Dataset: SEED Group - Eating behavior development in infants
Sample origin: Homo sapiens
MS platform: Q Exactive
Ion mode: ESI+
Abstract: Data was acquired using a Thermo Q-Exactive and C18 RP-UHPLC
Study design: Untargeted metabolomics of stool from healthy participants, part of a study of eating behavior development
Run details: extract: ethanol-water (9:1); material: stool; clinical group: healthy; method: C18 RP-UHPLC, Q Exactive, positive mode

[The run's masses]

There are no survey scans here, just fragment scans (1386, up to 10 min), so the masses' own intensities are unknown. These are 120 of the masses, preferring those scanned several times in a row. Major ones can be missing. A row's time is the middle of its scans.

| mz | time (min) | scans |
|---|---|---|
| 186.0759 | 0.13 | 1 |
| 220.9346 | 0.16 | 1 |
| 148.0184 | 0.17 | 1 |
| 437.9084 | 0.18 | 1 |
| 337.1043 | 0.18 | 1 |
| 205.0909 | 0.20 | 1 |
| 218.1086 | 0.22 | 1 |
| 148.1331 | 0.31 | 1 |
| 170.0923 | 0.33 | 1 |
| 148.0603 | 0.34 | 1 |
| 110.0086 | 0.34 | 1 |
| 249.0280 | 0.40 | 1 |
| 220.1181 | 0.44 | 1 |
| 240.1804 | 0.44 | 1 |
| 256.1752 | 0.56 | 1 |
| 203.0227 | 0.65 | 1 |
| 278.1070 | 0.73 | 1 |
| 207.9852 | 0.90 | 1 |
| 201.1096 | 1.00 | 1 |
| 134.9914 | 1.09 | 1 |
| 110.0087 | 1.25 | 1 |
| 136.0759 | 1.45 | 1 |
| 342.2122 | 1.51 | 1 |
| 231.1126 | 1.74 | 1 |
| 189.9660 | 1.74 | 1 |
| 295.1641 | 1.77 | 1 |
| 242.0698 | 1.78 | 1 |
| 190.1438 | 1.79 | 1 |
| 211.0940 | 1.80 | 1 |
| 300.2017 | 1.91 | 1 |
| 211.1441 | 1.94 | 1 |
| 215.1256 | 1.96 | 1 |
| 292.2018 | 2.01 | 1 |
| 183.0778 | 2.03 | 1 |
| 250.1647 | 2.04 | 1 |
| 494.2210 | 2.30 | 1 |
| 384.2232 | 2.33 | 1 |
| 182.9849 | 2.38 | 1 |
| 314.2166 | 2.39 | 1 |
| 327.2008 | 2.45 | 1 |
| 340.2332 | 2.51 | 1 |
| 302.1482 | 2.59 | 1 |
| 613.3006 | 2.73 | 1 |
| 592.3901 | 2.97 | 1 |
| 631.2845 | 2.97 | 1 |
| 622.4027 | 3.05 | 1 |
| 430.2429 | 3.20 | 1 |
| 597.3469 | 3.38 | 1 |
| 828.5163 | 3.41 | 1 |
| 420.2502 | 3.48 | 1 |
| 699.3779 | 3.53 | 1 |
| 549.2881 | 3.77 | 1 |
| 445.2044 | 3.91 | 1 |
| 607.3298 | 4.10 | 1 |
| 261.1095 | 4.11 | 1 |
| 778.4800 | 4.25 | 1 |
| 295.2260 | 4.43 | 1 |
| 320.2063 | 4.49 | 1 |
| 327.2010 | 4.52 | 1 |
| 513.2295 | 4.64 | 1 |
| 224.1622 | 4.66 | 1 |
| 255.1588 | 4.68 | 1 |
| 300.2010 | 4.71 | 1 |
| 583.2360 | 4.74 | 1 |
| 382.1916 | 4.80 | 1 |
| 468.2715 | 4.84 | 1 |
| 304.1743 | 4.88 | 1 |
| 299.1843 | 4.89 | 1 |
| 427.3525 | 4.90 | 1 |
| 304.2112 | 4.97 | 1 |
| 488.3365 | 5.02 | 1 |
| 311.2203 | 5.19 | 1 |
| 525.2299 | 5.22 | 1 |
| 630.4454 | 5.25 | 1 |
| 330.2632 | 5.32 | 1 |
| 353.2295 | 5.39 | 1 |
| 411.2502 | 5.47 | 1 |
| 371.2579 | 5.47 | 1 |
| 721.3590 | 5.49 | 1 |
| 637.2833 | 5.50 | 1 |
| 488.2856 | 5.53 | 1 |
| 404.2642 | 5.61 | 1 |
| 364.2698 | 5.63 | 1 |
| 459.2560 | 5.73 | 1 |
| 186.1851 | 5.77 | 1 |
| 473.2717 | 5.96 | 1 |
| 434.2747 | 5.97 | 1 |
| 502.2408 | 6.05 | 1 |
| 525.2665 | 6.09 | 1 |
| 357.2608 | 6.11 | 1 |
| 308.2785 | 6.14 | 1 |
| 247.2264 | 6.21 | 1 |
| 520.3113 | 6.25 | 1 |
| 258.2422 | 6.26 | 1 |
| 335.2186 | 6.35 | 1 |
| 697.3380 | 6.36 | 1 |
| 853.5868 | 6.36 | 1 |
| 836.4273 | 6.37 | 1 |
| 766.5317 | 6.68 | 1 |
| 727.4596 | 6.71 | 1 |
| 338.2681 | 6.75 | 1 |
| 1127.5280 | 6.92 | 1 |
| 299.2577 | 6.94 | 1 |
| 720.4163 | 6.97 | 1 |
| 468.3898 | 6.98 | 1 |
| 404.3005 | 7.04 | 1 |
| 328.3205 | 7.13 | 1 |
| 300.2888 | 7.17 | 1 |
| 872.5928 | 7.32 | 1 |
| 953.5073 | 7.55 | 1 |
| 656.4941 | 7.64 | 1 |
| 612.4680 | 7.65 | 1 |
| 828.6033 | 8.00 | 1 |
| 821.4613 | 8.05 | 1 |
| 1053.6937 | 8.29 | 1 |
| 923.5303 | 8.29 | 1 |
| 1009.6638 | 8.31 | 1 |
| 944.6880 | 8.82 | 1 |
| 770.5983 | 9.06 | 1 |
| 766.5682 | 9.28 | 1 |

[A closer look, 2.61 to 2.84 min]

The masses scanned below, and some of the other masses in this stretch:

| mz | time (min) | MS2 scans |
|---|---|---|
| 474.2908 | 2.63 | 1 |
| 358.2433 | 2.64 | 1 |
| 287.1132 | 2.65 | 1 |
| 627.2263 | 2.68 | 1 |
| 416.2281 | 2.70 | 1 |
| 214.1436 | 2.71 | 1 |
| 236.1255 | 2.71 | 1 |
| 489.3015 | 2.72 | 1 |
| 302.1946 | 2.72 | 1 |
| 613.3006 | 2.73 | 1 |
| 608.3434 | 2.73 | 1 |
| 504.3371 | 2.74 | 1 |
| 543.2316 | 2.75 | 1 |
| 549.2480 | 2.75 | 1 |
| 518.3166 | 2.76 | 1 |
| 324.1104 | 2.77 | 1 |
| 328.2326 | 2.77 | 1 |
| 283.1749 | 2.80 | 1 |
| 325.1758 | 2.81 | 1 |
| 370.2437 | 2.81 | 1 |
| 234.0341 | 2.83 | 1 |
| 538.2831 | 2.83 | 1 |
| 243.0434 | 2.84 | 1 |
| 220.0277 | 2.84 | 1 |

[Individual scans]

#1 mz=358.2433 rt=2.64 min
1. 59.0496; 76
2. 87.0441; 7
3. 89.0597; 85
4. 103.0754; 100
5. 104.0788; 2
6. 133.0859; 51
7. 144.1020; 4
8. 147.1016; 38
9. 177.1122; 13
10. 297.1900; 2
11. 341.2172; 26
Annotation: Mass differences fit NH3 to 341.2172. Assigned ions: 341.2172 C15H33O8+, 177.1122 C8H17O4+, 147.1016 C7H15O3+, 103.0754 C5H11O2+, 89.0597 C4H9O2+, 59.0496 C3H7O+. Likely COCCOCCOCCOCCOCCOCCOCCO (C15H32O8, [M+NH4]+). Likely class: Organooxygen compounds.
Ranked candidates for C15H32O8 [M+NH4]+:
0.75 COCCOCCOCCOCCOCCOCCOCCO
0.25 other

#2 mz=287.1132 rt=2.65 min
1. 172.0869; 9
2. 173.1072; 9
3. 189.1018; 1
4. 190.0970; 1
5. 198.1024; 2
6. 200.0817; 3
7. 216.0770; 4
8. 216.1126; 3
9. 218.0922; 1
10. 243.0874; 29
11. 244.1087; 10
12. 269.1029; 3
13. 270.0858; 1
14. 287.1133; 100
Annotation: The ion is C14H15N4O3+. Likely class: Pteridines and derivatives.

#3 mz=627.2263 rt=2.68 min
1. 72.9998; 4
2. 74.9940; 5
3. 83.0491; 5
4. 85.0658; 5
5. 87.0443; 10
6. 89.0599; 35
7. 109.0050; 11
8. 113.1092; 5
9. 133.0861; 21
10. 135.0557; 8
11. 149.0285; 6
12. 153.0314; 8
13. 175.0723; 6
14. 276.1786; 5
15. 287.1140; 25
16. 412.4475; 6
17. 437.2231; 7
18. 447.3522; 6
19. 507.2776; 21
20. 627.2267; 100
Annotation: Ion formula probably C24H44KO16+. Another ion of the same compound would help confirm this.

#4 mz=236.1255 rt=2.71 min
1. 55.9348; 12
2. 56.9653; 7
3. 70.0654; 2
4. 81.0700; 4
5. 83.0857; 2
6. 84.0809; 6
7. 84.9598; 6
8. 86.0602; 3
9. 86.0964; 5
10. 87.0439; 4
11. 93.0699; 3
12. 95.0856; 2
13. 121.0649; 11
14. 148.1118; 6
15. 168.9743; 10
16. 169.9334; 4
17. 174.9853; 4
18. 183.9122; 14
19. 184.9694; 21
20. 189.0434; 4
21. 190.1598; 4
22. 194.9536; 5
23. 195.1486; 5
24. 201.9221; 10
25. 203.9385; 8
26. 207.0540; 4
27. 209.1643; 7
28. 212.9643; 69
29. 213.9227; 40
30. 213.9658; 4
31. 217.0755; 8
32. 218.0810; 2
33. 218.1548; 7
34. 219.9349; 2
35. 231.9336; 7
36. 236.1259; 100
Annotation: The ion is C11H19NNaO3+. Another ion of the same compound would help confirm this. Some main peaks are unassigned, so the spectrum may be mixed.

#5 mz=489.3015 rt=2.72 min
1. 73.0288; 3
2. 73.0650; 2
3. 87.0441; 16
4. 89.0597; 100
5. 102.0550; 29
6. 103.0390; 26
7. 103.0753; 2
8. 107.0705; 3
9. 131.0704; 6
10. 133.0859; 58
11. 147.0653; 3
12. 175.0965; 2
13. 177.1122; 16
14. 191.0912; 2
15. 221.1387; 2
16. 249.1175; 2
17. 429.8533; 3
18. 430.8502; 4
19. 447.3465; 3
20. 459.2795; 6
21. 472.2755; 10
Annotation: Ion formula probably C20H45N2O11+. Another ion of the same compound would help confirm this.

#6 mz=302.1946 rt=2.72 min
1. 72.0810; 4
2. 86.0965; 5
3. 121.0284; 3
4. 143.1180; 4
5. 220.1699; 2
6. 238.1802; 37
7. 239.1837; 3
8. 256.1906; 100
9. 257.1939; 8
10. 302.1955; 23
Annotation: Assigned product ions: 256.1906 C14H26NO3+, 238.1802 C14H24NO2+, 86.0965 C5H12N+. C15H28NO5+; most likely C15H27NO5 as [M+H]+. No structure assigned.

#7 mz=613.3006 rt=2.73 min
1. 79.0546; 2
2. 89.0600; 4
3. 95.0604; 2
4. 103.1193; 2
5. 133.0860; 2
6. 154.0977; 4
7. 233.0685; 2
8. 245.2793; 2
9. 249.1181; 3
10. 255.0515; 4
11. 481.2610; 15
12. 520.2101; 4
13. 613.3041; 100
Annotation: Mass differences fit C5H8O4 to 481.2610. Peaks explained: 520.2101 C33H30NO5+, 255.0515 C12H7N4O3+, 249.1181 C8H17N4O5+, 154.0977 C7H12N3O+, 95.0604 C5H7N2+, 79.0546 C6H7+. Ion formula probably C35H41N4O6+.

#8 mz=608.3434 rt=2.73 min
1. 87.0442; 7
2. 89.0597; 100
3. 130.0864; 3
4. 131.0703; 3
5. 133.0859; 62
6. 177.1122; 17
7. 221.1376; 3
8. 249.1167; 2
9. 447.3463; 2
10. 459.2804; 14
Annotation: Candidate ion formulas, none certain: C32H50NO10+ 0.66. Assuming C32H50NO10+: fragments: 177.1122 C8H17O4+, 89.0597 C4H9O2+, 87.0442 C4H7O2+.

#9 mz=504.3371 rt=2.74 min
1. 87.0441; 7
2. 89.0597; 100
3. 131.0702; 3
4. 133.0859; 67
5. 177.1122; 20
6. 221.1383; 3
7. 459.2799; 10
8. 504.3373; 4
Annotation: Fragment formulas: 177.1122 C8H17O4+, 89.0597 C4H9O2+. [M+NH4]+ of C22H46O11; best candidate, uncertain: CCOCCOCCOCCOCCOCCOCCOCCOCCOCCOCCO. Likely class: Organooxygen compounds.
Ranked candidates for C22H46O11 [M+NH4]+:
0.64 CCOCCOCCOCCOCCOCCOCCOCCOCCOCCOCCO
0.03 OCCOCCOCCOCCOCCCCOCCOCCOCCOCCOCCO
0.33 other

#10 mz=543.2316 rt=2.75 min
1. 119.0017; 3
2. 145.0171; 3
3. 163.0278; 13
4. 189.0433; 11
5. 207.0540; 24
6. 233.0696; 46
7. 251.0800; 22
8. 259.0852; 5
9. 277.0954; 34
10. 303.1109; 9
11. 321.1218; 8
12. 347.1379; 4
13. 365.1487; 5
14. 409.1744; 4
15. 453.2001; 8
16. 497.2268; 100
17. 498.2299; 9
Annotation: Mass differences fit CH2O2 to 497.2268. Ion formula probably C26H36N2NaO9+. Another ion of the same compound would help confirm this.

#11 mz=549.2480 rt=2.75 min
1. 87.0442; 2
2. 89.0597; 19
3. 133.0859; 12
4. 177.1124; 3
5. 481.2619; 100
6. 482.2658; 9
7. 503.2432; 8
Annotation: By mass alone: 89.0597 C4H9O2+.

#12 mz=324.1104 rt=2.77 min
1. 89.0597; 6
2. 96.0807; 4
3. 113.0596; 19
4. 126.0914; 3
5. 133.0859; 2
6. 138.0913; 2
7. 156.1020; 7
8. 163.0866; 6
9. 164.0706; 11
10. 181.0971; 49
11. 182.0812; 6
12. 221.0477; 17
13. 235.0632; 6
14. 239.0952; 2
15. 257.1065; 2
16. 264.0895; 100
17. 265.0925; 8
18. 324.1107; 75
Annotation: Assigned product ions: 264.0895 C13H15ClN3O+, 181.0971 C9H13N2O2+. C15H19ClN3O3+; most likely C15H18ClN3O3 as [M+H]+. No structure assigned. Likely class: Benzimidazoles.

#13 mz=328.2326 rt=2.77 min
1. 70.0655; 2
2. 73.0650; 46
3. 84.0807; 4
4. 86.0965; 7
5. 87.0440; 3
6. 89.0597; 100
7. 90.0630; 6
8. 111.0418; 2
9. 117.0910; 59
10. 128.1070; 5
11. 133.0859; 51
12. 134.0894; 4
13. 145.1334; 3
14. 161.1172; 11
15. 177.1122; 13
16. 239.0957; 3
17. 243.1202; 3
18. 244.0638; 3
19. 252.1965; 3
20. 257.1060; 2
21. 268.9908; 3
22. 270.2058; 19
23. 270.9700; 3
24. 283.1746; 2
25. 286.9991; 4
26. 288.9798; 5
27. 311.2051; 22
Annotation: Peaks explained: 311.2051 C14H31O7+, 177.1122 C8H17O4+, 161.1172 C8H17O3+, 117.0910 C6H13O2+, 89.0597 C4H9O2+, 73.0650 C4H9O+. [M+NH4]+ of C14H30O7; best candidate, uncertain: CCOCCOCCOCCOCCOCCOCCO. Likely class: Organooxygen compounds.
Ranked candidates for C14H30O7 [M+NH4]+:
0.69 CCOCCOCCOCCOCCOCCOCCO
0.31 other

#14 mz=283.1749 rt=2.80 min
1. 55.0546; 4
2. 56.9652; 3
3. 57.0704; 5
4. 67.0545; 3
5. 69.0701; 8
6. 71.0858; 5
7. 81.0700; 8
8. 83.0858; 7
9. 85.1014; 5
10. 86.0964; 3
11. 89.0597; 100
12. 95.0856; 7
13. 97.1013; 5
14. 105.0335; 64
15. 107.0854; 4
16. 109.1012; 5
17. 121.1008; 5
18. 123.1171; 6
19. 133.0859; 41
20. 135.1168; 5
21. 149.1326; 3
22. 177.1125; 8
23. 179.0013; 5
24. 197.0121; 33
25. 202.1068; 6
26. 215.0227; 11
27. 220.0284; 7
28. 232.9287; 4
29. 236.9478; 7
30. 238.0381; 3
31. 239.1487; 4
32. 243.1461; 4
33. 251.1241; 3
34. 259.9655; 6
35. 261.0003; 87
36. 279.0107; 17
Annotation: [M+H]+ of C12H26O7; a weak lead is Hexaethylene glycol, OCCOCCOCCOCCOCCOCCO or something close to it.
Ranked candidates for C12H26O7 [M+H]+:
0.33 Hexaethylene glycol, OCCOCCOCCOCCOCCOCCO
0.67 other

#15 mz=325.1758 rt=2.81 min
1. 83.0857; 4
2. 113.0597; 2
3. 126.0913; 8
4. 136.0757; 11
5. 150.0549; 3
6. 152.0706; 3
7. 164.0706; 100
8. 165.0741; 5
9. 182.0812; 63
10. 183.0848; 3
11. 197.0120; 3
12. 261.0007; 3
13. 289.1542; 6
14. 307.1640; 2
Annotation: Ion formula probably C16H25N2O5+. A better scan would help confirm this.

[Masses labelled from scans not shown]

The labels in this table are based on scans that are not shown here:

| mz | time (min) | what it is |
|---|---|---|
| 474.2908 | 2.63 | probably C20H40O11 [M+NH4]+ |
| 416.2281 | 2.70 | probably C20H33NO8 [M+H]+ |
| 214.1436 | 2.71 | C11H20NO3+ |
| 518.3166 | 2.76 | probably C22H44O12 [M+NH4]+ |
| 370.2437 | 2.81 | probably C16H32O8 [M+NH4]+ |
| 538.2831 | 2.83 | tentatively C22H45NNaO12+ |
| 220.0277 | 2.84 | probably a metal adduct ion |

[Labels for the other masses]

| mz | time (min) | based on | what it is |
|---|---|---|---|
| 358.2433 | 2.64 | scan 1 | likely COCCOCCOCCOCCOCCOCCOCCO, C15H32O8 [M+NH4]+, usually a lab contaminant |
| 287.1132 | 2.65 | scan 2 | C14H15N4O3+ |
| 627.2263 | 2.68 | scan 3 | tentatively C24H44KO16+ |
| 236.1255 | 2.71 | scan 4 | probably C11H19NNaO3+ (the spectrum may be mixed) |
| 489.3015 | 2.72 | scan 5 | tentatively C20H45N2O11+ |
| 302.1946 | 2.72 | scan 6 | probably C15H27NO5 [M+H]+ |
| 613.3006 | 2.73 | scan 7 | tentatively C35H41N4O6+ |
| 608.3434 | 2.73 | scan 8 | unlabelled |
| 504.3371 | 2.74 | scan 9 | tentatively CCOCCOCCOCCOCCOCCOCCOCCOCCOCCOCCO, C22H46O11 [M+NH4]+, usually a lab contaminant |
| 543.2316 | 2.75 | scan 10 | tentatively C26H36N2NaO9+ |
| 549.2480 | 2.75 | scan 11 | unlabelled |
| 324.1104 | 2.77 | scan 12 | probably C15H18ClN3O3 [M+H]+ |
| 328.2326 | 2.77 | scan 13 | tentatively CCOCCOCCOCCOCCOCCOCCO, C14H30O7 [M+NH4]+, usually a lab contaminant |
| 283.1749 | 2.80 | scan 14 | tentatively Hexaethylene glycol or an isomer, C12H26O7 [M+H]+, usually a lab contaminant |
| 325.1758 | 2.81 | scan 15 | tentatively C16H25N2O5+ |
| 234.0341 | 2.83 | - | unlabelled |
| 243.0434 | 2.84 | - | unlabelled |